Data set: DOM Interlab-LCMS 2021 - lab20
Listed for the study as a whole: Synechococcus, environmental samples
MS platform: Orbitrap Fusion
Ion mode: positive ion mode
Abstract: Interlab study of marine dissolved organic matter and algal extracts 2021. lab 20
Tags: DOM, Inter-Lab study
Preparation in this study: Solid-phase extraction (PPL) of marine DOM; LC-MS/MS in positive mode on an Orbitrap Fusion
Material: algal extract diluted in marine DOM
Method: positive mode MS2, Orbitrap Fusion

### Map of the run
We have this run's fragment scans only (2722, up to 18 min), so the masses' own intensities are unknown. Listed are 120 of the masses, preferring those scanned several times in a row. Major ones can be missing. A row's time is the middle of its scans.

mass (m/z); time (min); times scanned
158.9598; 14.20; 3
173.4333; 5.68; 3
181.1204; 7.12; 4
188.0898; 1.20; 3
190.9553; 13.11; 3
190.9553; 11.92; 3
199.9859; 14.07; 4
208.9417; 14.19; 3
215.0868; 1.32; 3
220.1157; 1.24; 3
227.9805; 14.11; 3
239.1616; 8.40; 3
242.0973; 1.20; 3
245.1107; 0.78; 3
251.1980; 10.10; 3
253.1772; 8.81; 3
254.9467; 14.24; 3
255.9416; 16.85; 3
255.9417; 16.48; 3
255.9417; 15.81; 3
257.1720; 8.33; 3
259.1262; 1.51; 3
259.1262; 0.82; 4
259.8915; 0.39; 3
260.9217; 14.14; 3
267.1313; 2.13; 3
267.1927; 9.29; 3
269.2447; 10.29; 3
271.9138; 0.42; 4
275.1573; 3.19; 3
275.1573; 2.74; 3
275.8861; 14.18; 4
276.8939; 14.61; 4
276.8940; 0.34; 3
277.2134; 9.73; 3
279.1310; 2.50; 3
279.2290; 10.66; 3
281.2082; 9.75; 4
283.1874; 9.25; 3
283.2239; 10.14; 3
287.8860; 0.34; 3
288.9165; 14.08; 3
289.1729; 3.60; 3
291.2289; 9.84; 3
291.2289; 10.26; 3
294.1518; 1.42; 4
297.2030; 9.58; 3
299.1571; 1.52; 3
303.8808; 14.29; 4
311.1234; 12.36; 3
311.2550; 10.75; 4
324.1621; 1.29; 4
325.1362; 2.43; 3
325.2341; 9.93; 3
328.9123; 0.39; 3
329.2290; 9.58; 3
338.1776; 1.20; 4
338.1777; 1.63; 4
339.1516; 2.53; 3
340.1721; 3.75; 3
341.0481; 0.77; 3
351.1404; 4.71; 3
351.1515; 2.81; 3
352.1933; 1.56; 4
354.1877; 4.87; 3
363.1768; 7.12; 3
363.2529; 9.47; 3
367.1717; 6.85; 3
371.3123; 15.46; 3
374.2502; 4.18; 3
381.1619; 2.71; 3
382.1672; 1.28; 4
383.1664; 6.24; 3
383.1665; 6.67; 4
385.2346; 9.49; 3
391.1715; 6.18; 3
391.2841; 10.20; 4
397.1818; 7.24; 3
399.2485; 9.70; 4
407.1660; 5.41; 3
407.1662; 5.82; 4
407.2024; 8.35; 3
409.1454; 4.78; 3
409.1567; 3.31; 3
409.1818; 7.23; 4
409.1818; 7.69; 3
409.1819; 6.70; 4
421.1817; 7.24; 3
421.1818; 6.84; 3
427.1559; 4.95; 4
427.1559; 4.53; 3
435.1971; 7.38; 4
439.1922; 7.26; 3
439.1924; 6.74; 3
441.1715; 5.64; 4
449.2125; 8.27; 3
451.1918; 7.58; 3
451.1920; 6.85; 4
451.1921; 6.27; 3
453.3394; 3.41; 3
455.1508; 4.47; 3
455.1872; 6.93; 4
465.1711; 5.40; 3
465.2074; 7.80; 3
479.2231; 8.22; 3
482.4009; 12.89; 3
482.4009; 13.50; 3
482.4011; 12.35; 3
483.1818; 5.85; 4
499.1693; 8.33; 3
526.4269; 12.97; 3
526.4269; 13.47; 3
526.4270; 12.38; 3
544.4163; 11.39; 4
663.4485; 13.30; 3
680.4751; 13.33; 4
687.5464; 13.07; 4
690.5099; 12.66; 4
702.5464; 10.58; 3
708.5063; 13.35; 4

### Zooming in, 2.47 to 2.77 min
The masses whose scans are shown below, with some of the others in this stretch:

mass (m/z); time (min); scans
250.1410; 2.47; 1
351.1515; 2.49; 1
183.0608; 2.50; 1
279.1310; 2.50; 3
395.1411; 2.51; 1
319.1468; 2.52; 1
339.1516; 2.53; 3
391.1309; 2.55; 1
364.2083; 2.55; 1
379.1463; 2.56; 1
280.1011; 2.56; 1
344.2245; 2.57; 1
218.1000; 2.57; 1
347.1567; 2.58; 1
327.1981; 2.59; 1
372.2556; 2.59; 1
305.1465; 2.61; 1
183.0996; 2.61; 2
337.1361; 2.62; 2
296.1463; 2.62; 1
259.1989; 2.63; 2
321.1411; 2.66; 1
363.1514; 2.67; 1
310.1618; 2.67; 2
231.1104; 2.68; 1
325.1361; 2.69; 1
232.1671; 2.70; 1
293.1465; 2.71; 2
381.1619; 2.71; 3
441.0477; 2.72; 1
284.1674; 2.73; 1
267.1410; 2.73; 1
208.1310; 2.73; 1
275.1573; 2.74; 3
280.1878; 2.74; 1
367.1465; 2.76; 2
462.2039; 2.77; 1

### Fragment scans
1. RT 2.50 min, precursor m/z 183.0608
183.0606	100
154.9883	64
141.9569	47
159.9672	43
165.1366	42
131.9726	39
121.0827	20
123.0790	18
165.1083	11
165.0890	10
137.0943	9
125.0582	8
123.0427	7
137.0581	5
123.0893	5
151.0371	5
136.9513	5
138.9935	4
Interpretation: No formula scored well. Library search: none.

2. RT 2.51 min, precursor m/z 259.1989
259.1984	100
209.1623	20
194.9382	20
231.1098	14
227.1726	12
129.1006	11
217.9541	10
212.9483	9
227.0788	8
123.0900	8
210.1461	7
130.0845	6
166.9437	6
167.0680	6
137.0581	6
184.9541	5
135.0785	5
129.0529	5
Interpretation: Ion formula probably C13H27N2O3+. The call may need more than this one scan.

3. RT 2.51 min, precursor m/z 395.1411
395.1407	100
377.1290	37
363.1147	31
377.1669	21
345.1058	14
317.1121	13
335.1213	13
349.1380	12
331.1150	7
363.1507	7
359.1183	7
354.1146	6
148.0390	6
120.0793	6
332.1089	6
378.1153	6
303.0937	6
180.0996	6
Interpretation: Ion formula probably C18H23N2O8+. A better scan would help confirm this. Estimated probability 0.87.
Peak assignments: 120.0793 = C8H10N+; 180.0996 = C10H14NO2+; 303.0937 = C15H15N2O5+ (C3H8O3 lost); 332.1089 = C17H18NO6+ (CH5NO2 lost); 354.1146 = C16H20NO8+ (C2H3N lost); 363.1147 = C17H19N2O7+ (CH4O lost); 377.1290 = C18H21N2O7+ (H2O lost); 395.1407 = precursor

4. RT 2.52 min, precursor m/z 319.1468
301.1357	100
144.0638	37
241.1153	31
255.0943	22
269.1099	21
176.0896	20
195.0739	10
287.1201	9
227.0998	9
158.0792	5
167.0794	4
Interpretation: Ion C13H23N2O7+, likely [M+H]+ of C13H22N2O7; structure open. Estimated probability 0.96. Class: Carboxylic acids and derivatives.
Peak assignments: 144.0638 = C6H10NO3+ (C7H13NO4 lost); 158.0792 = C7H12NO3+ (C6H11NO4 lost); 167.0794 = C8H11N2O2+ (C5H12O5 lost); 176.0896 = C7H14NO4+ (C6H9NO3 lost); 227.0998 = C10H15N2O4+ (C3H8O3 lost); 241.1153 = C11H17N2O4+ (C2H6O3 lost); 255.0943 = C11H15N2O5+; 269.1099 = C12H17N2O5+; 287.1201 = C12H19N2O6+ (CH4O lost); 301.1357 = C13H21N2O6+ (H2O lost)
Possible structures for C13H22N2O7 [M+H]+ (probability): COC(=O)CCC(N)C(=O)NC(CCC(=O)OC)C(=O)OC 0.27; COC(=O)CCC(NC(=O)CCC(N)C(=O)OC)C(=O)OC 0.06; not listed 0.67

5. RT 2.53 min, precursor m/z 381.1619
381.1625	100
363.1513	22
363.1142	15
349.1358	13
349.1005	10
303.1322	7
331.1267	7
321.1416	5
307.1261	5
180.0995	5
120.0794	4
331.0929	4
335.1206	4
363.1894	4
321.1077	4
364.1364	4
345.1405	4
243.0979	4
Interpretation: Ion C18H25N2O7+, likely [M+H]+ of C18H24N2O7; structure open. A better scan would help confirm this. Estimated probability 0.81.
Peak assignments: 120.0794 = C8H10N+; 180.0995 = C10H14NO2+; 243.0979 = C15H15O3+ (C3H10N2O4 lost); 307.1261 = C15H19N2O5+ (C3H6O2 lost); 321.1416 = C16H21N2O5+ (C2H4O2 lost); 335.1206 = C16H19N2O6+ (C2H6O lost); 345.1405 = C18H21N2O5+ (2 H2O lost); 349.1358 = C17H21N2O6+ (CH4O lost); 363.1513 = C18H23N2O6+ (H2O lost); 381.1625 = precursor

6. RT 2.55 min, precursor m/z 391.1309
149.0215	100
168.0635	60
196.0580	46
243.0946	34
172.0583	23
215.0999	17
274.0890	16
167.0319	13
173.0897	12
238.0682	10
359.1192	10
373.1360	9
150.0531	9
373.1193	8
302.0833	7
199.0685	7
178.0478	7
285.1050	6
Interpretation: Formula C15H22N2O10 ([M+H]+), rings plus double bonds: 6. No structure assigned.
Peak assignments: 149.0215 = C8H5O3+; 150.0531 = C8H8NO2+; 167.0319 = C8H7O4+; 168.0635 = C8H10NO3+; 172.0583 = C7H10NO4+; 173.0897 = C7H13N2O3+; 178.0478 = C9H8NO3+; 196.0580 = C9H10NO4+ (C6H13NO6 lost); 199.0685 = C8H11N2O4+ (C7H12O6 lost); 215.0999 = C9H15N2O4+ (C6H8O6 lost); 238.0682 = C11H12NO5+ (C4H11NO5 lost); 243.0946 = C10H15N2O5+ (C5H8O5 lost); 274.0890 = C11H16NO7+ (C4H7NO3 lost); 285.1050 = C12H17N2O6+ (C3H6O4 lost); 302.0833 = C12H16NO8+ (C3H7NO2 lost); 373.1193 = C15H21N2O9+ (H2O lost)

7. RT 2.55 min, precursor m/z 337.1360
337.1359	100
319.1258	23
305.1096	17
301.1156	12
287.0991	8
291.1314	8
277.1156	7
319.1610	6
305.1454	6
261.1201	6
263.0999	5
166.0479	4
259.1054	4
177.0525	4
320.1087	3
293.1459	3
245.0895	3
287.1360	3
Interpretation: Ion formula probably C16H21N2O6+. Estimated probability 0.81.
Peak assignments: 166.0479 = C8H8NO3+ (C8H13NO3 lost); 177.0525 = C10H9O3+ (C6H12N2O3 lost); 245.0895 = C13H13N2O3+ (C3H8O3 lost); 259.1054 = C14H15N2O3+ (C2H6O3 lost); 261.1201 = C14H17N2O3+ (C2H4O3 lost); 263.0999 = C13H15N2O4+ (C3H6O2 lost); 277.1156 = C14H17N2O4+ (C2H4O2 lost); 287.0991 = C15H15N2O4+; 291.1314 = C15H19N2O4+ (CH2O2 lost); 293.1459 = C15H21N2O4+ (CO2 lost); 301.1156 = C16H17N2O4+ (2 H2O lost); 305.1096 = C15H17N2O5+ (CH4O lost); 319.1258 = C16H19N2O5+ (H2O lost); 320.1087 = C16H18NO6+ (NH3 lost); 337.1359 = precursor

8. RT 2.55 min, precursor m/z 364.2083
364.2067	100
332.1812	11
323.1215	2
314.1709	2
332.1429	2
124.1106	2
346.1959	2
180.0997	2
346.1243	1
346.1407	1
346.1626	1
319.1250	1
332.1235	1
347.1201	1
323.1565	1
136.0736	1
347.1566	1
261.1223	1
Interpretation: Ion C20H30NO5+, likely [M+H]+ of C20H29NO5; structure open. Estimated probability 0.79.
Peak assignments: 124.1106 = C8H14N+; 136.0736 = C8H10NO+; 180.0997 = C10H14NO2+ (C10H16O3 lost); 314.1709 = C19H24NO3+; 332.1812 = C19H26NO4+ (CH4O lost); 364.2067 = precursor

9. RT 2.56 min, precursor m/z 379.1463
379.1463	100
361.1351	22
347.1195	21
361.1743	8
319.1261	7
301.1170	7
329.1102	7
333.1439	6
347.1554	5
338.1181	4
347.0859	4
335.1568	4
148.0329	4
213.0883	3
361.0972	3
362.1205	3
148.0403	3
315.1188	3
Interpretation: Ion formula probably C18H23N2O7+. The call may need more than this one scan. Estimated probability 0.63.
Peak assignments: 213.0883 = C14H13O2+ (C4H10N2O5 lost); 319.1261 = C16H19N2O5+ (C2H4O2 lost); 329.1102 = C17H17N2O5+; 335.1568 = C17H23N2O5+ (CO2 lost); 347.1195 = C17H19N2O6+ (CH4O lost); 361.1351 = C18H21N2O6+ (H2O lost); 379.1463 = precursor

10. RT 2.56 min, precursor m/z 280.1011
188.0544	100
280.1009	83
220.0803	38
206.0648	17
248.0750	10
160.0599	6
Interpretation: Ion C11H14N5O4+, likely [M+H]+ of C11H13N5O4; structure open. Estimated probability 0.94.
Peak assignments: 160.0599 = C7H6N5+ (C4H8O4 lost); 188.0544 = C8H6N5O+ (C3H8O3 lost); 206.0648 = C8H8N5O2+ (C3H6O2 lost); 220.0803 = C9H10N5O2+ (C2H4O2 lost); 248.0750 = C10H10N5O3+ (CH4O lost); 280.1009 = precursor
Possible structures for C11H13N5O4 [M+H]+ (probability): COC(=O)CC(Nc1ncnc2nc[nH]c12)C(=O)OC (in silico) 0.17; not listed 0.83

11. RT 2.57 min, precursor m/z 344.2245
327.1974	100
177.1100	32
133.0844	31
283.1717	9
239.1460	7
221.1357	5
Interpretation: heptaethylene glycol, OCCOCCOCCOCCOCCOCCOCCO; C14H30O8, [M+NH4]+. No standard was run. Estimated probability 0.94. Class: Organooxygen compounds.
Peak assignments: 133.0844 = C6H13O3+ from *CCOCCOCCO; 177.1100 = C8H17O4+ from *CCOCCOCCOCCO; 239.1460 = C10H23O6+ from *OCCOCCOCCOCCOCCO; 283.1717 = C12H27O7+ from *OCCOCCOCCOCCOCCOCCO; 327.1974 = C14H31O8+ (NH3 lost)
Possible structures for C14H30O8 [M+NH4]+ (probability): heptaethylene glycol, OCCOCCOCCOCCOCCOCCOCCO 0.94; not listed 0.06

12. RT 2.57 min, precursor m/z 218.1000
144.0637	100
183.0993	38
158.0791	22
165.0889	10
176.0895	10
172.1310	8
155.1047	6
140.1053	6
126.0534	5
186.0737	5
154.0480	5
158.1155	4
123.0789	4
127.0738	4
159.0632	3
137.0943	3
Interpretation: Tentatively 2-(butanoylamino)pentanedioic acid, CCCC(=O)NC(CCC(=O)O)C(=O)O or a related isomer (C9H15NO5, [M+H]+). Estimated probability 0.59.
Peak assignments: 126.0534 = C6H8NO2+ (C3H8O3 lost); 140.1053 = C8H14NO+ (CH2O4 lost); 144.0637 = C6H10NO3+ (C3H6O2 lost); 154.0480 = C7H8NO3+; 158.0791 = C7H12NO3+ (C2H4O2 lost); 176.0895 = C7H14NO4+ (C2H2O lost); 186.0737 = C8H12NO4+ (CH4O lost)

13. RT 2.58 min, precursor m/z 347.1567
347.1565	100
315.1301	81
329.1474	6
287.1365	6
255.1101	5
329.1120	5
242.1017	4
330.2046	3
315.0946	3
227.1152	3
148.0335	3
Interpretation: Ion C18H23N2O5+, likely [M+H]+ of C18H22N2O5; structure open. Estimated probability 0.91.
Peak assignments: 255.1101 = C15H15N2O2+ (C3H8O3 lost); 287.1365 = C16H19N2O3+ (C2H4O2 lost); 315.1301 = C17H19N2O4+ (CH4O lost); 347.1565 = precursor

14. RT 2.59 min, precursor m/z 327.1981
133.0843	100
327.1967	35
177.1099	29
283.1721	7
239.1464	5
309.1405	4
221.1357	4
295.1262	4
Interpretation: Comes out with scan 11, and the two masses fit one molecule, C14H30O8, as [M+NH4]+ there and [M+H]+ here. Likely heptaethylene glycol, OCCOCCOCCOCCOCCOCCOCCO (C14H30O8, [M+H]+). Estimated probability 0.88.
Peak assignments: 133.0843 = C6H13O3+ from *CCOCCOCCO; 177.1099 = C8H17O4+ from *CCOCCOCCOCCO; 239.1464 = C10H23O6+ from *OCCOCCOCCOCCOCCO; 283.1721 = C12H27O7+ (C2H4O lost); 327.1967 = precursor
Possible structures for C14H30O8 [M+H]+ (probability): heptaethylene glycol, OCCOCCOCCOCCOCCOCCOCCO 0.88; not listed 0.12

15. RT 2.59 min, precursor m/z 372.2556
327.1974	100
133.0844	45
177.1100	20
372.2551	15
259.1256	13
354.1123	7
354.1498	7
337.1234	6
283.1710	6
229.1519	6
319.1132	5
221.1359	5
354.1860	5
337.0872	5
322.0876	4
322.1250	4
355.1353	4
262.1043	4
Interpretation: Precursor loses C2H7N to 327.1974. Small ions: 133.0844 C6H13O3+. No formula scored well. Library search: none.

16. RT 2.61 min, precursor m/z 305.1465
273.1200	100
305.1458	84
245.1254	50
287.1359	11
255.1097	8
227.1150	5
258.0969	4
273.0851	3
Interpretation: The ion is C16H21N2O4+. Estimated probability 1.00.
Peak assignments: 227.1150 = C14H15N2O+ (C2H6O3 lost); 245.1254 = C14H17N2O2+ (C2H4O2 lost); 255.1097 = C15H15N2O2+; 273.1200 = C15H17N2O3+ (CH4O lost); 287.1359 = C16H19N2O3+ (H2O lost); 305.1458 = precursor

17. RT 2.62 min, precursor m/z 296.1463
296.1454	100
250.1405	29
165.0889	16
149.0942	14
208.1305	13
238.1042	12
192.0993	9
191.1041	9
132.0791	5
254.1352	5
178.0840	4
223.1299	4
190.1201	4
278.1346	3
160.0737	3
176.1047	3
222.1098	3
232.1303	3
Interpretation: Ion C15H22NO5+, likely [M+H]+ of C15H21NO5; structure open. Estimated probability 0.87.
Peak assignments: 132.0791 = C9H10N+ (C6H12O5 lost); 149.0942 = C10H13O+ (C5H9NO4 lost); 160.0737 = C10H10NO+ (C5H12O4 lost); 165.0889 = C10H13O2+ (C5H9NO3 lost); 176.1047 = C11H14NO+ (C4H8O4 lost); 178.0840 = C10H12NO2+ (C5H10O3 lost); 190.1201 = C12H16NO+ (C3H6O4 lost); 191.1041 = C12H15O2+ (C3H7NO3 lost); 192.0993 = C11H14NO2+ (C4H8O3 lost); 208.1305 = C12H18NO2+ (C3H4O3 lost); 222.1098 = C12H16NO3+ (C3H6O2 lost); 223.1299 = C13H19O3+ (C2H3NO2 lost); 232.1303 = C14H18NO2+ (CH2O2 + H2O lost); 238.1042 = C12H16NO4+ (C3H6O lost); 250.1405 = C14H20NO3+ (CH2O2 lost); 254.1352 = C13H20NO4+ (C2H2O lost); 278.1346 = C15H20NO4+ (H2O lost); 296.1454 = precursor

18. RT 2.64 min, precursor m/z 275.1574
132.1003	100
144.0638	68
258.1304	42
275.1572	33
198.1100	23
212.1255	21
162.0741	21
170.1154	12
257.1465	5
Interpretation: Ion C12H23N2O5+, likely [M+H]+ of C12H22N2O5; structure open. Estimated probability 1.00.
Peak assignments: 132.1003 = C6H14NO2+ (C6H9NO3 lost); 144.0638 = C6H10NO3+ (C6H13NO2 lost); 162.0741 = C6H12NO4+ (C6H11NO lost); 170.1154 = C9H16NO2+ (C3H7NO3 lost); 198.1100 = C10H16NO3+ (C2H7NO2 lost); 212.1255 = C11H18NO3+ (CH5NO2 lost); 257.1465 = C12H21N2O4+ (H2O lost); 258.1304 = C12H20NO5+ (NH3 lost); 275.1572 = precursor

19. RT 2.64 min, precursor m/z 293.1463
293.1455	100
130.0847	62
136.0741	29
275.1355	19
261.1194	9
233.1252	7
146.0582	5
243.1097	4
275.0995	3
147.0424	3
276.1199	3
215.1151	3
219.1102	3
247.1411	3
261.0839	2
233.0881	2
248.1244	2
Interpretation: Ion formula probably C15H21N2O4+. Estimated probability 0.84.
Peak assignments: 130.0847 = C6H12NO2+ (C9H9NO2 lost); 136.0741 = C8H10NO+ (C7H11NO3 lost); 146.0582 = C9H8NO+ (C6H13NO3 lost); 147.0424 = C9H7O2+ (C6H14N2O2 lost); 215.1151 = C13H15N2O+ (C2H6O3 lost); 219.1102 = C12H15N2O2+ (C3H6O2 lost); 233.1252 = C13H17N2O2+ (C2H4O2 lost); 243.1097 = C14H15N2O2+; 247.1411 = C14H19N2O2+ (CH2O2 lost); 261.1194 = C14H17N2O3+ (CH4O lost); 275.1355 = C15H19N2O3+ (H2O lost); 276.1199 = C15H18NO4+ (NH3 lost); 293.1455 = precursor

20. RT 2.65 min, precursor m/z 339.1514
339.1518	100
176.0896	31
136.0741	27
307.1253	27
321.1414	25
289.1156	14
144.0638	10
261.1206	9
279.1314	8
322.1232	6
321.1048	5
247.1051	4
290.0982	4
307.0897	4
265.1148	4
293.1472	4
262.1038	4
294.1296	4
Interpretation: Ion C16H23N2O6+, likely [M+H]+ of C16H22N2O6; structure open. A better scan would help confirm this. Estimated probability 0.74.
Peak assignments: 136.0741 = C8H10NO+; 144.0638 = C6H10NO3+ (C10H13NO3 lost); 176.0896 = C7H14NO4+ (C9H9NO2 lost); 247.1051 = C13H15N2O3+ (C3H8O3 lost); 261.1206 = C14H17N2O3+ (C2H6O3 lost); 262.1038 = C14H16NO4+ (C2H7NO2 lost); 265.1148 = C13H17N2O4+ (C3H6O2 lost); 279.1314 = C14H19N2O4+ (C2H4O2 lost); 289.1156 = C15H17N2O4+; 290.0982 = C15H16NO5+; 294.1296 = C15H20NO5+ (CH3NO lost); 307.1253 = C15H19N2O5+ (CH4O lost); 321.1414 = C16H21N2O5+ (H2O lost); 339.1518 = precursor

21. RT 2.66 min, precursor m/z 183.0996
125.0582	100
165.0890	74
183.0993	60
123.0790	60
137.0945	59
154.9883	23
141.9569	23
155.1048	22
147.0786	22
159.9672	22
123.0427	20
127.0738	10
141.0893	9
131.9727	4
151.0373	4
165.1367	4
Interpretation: Ion C10H15O3+, likely [M+H]+ of C10H14O3; structure open. Estimated probability 0.86.
Peak assignments: 123.0427 = C7H7O2+ (C3H8O lost); 123.0790 = C8H11O+ (C2H4O2 lost); 125.0582 = C7H9O2+ (C3H6O lost); 127.0738 = C7H11O2+ (C3H4O lost); 137.0945 = C9H13O+ (CH2O2 lost); 141.0893 = C8H13O2+ (C2H2O lost); 147.0786 = C10H11O+ (2 H2O lost); 155.1048 = C9H15O2+ (CO lost); 165.0890 = C10H13O2+ (H2O lost); 183.0993 = precursor

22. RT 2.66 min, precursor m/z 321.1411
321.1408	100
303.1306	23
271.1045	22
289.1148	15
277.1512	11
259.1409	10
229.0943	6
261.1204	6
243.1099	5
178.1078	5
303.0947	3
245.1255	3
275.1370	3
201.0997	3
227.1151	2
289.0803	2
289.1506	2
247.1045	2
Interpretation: The ion is C16H21N2O5+. Estimated probability 1.00.
Peak assignments: 178.1078 = C10H14N2O+•; 201.0997 = C12H13N2O+ (C4H8O4 lost); 227.1151 = C14H15N2O+ (C2H6O4 lost); 229.0943 = C13H13N2O2+ (C3H8O3 lost); 243.1099 = C14H15N2O2+ (C2H6O3 lost); 245.1255 = C14H17N2O2+ (C2H4O3 lost); 247.1045 = C13H15N2O3+ (C3H6O2 lost); 259.1409 = C15H19N2O2+ (CH2O3 lost); 261.1204 = C14H17N2O3+ (C2H4O2 lost); 271.1045 = C15H15N2O3+; 277.1512 = C15H21N2O3+ (CO2 lost); 289.1148 = C15H17N2O4+ (CH4O lost); 303.1306 = C16H19N2O4+ (H2O lost); 321.1408 = precursor

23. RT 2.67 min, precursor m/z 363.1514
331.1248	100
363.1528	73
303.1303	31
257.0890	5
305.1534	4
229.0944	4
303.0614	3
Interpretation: Appears at about the same time as scan 5, and the two masses fit one molecule, C18H24N2O7, as [M+H]+ there and [M+H-H2O]+ here. The ion is then C18H23N2O6+.
Peak assignments: 229.0944 = C13H13N2O2+ (C5H10O4 lost); 257.0890 = C14H13N2O3+ (C4H10O3 lost); 303.1303 = C16H19N2O4+ (C2H4O2 lost); 331.1248 = C17H19N2O5+ (CH4O lost); 363.1528 = precursor

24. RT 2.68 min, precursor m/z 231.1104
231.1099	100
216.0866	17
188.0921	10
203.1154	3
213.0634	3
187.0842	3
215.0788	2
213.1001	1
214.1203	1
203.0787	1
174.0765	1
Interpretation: Ion C13H15N2O2+, likely [M+H]+ of C13H14N2O2; structure open. Estimated probability 0.81.
Peak assignments: 187.0842 = C11H11N2O+ (C2H4O lost); 188.0921 = C11H12N2O+•; 203.1154 = C12H15N2O+ (CO lost); 213.1001 = C13H13N2O+ (H2O lost); 215.0788 = C12H11N2O2+ (CH4 lost); 216.0866 = C12H12N2O2+•; 231.1099 = precursor

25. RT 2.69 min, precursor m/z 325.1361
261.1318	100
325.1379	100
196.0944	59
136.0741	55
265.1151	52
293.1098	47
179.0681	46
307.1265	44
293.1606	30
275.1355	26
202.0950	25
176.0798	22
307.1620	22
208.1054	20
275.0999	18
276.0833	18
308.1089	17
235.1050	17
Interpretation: Ion C15H21N2O6+, likely [M+H]+ of C15H20N2O6; structure open. Estimated probability 0.94. Class: Carboxylic acids and derivatives.
Peak assignments: 136.0741 = C8H10NO+ (C7H11NO5 lost); 179.0681 = C10H11O3+ (C5H10N2O3 lost); 196.0944 = C10H14NO3+ (C5H7NO3 lost); 235.1050 = C12H15N2O3+ (C3H6O3 lost); 265.1151 = C13H17N2O4+ (C2H4O2 lost); 275.0999 = C14H15N2O4+; 276.0833 = C14H14NO5+; 293.1098 = C14H17N2O5+ (CH4O lost); 308.1089 = C15H18NO6+ (NH3 lost); 325.1379 = precursor

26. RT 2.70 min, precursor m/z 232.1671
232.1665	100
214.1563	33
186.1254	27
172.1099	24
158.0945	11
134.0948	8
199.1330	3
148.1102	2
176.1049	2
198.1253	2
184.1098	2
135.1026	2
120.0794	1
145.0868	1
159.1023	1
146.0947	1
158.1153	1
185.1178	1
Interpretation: Ion C15H22NO+, likely [M+H]+ of C15H21NO; structure open. Estimated probability 0.91.
Peak assignments: 120.0794 = C8H10N+ (C7H12O lost); 134.0948 = C9H12N+ (C6H10O lost); 148.1102 = C10H14N+ (C5H8O lost); 158.0945 = C11H12N+ (C4H10O lost); 172.1099 = C12H14N+ (C3H8O lost); 176.1049 = C11H14NO+ (C4H8 lost); 184.1098 = C13H14N+; 186.1254 = C13H16N+ (C2H6O lost); 198.1253 = C14H16N+; 214.1563 = C15H20N+ (H2O lost); 232.1665 = precursor

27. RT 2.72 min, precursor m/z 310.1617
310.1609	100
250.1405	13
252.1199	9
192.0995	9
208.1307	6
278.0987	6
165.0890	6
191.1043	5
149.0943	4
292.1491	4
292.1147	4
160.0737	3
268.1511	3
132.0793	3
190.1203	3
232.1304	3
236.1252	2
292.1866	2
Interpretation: The ion is C16H24NO5+. Estimated probability 0.99.
Peak assignments: 132.0793 = C9H10N+ (C7H14O5 lost); 149.0943 = C10H13O+ (C6H11NO4 lost); 160.0737 = C10H10NO+ (C6H14O4 lost); 165.0890 = C10H13O2+ (C6H11NO3 lost); 190.1203 = C12H16NO+ (C4H8O4 lost); 191.1043 = C12H15O2+ (C4H9NO3 lost); 192.0995 = C11H14NO2+ (C5H10O3 lost); 208.1307 = C12H18NO2+ (C4H6O3 lost); 232.1304 = C14H18NO2+ (C2H6O3 lost); 236.1252 = C13H18NO3+ (C3H6O2 lost); 250.1405 = C14H20NO3+ (C2H4O2 lost); 252.1199 = C13H18NO4+ (C3H6O lost); 268.1511 = C14H22NO4+ (C2H2O lost); 310.1609 = precursor

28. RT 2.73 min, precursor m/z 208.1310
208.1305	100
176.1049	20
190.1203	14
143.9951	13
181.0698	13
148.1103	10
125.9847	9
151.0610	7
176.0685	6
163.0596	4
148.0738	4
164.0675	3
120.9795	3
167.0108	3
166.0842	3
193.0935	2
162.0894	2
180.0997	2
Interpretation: The ion is C12H18NO2+. Estimated probability 0.99.
Peak assignments: 148.0738 = C9H10NO+ (C3H8O lost); 148.1103 = C10H14N+ (C2H4O2 lost); 151.0610 = C8H9NO2+•; 162.0894 = C10H12NO+ (C2H6O lost); 166.0842 = C9H12NO2+ (C3H6 lost); 176.1049 = C11H14NO+ (CH4O lost); 180.0997 = C10H14NO2+ (C2H4 lost); 190.1203 = C12H16NO+ (H2O lost); 208.1305 = precursor

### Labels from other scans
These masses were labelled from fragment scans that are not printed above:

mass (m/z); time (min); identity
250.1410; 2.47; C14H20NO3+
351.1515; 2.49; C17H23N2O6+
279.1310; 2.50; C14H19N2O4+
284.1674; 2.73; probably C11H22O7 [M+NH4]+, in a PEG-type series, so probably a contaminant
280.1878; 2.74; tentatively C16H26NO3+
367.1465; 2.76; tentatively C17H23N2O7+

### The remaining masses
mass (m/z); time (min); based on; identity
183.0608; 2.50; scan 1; unlabelled
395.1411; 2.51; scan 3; tentatively C18H23N2O8+
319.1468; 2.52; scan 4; probably C13H22N2O7 [M+H]+
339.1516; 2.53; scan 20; probably C16H22N2O6 [M+H]+
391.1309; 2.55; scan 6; probably C15H22N2O10 [M+H]+
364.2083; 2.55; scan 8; probably C20H29NO5 [M+H]+
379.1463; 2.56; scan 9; tentatively C18H23N2O7+
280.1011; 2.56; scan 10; probably C11H13N5O4 [M+H]+
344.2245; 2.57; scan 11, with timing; probably [M+NH4]+ of the molecule that gives 327.1981 (likely heptaethylene glycol), usually a lab contaminant
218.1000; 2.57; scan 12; tentatively 2-(butanoylamino)pentanedioic acid or an isomer, C9H15NO5 [M+H]+
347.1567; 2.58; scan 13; probably C18H22N2O5 [M+H]+
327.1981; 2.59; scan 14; likely heptaethylene glycol, C14H30O8 [M+H]+, usually a lab contaminant
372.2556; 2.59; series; likely a PEG-type polymer or detergent, in a series 44.026 Da apart in neutral mass
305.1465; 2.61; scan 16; C16H21N2O4+
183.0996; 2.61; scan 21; probably C10H14O3 [M+H]+
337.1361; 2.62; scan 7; tentatively C16H21N2O6+
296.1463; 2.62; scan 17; probably C15H21NO5 [M+H]+
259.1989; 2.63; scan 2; tentatively C13H27N2O3+
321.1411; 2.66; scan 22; C16H21N2O5+
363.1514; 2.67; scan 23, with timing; probably [M+H-H2O]+ of the molecule that gives 381.1619 (C18H24N2O7)
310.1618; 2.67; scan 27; C16H24NO5+
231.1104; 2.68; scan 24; probably C13H14N2O2 [M+H]+
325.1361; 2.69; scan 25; probably C15H20N2O6 [M+H]+
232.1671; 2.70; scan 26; probably C15H21NO [M+H]+
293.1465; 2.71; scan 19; tentatively C15H21N2O4+
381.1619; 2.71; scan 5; probably C18H24N2O7 [M+H]+
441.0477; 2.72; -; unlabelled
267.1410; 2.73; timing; probably [M+H]+ of the molecule that gives 284.1674 (C11H22O7), in a PEG-type series, so probably a contaminant
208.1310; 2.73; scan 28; C12H18NO2+
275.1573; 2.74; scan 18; probably C12H22N2O5 [M+H]+
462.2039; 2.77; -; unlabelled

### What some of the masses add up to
- At 2.59 min, 2 masses probably come from one molecule, likely heptaethylene glycol (C14H30O8), usually a lab contaminant: 327.1981 [M+H]+ and 344.2245 [M+NH4]+.
- At 2.71 min, 2 masses probably come from one molecule, C18H24N2O7: 381.1619 [M+H]+ and 363.1514 [M+H-H2O]+.
- At 2.73 min, 2 masses probably come from one molecule, C11H22O7, in a PEG-type series, so probably a contaminant: 284.1674 [M+NH4]+ and 267.1410 [M+H]+.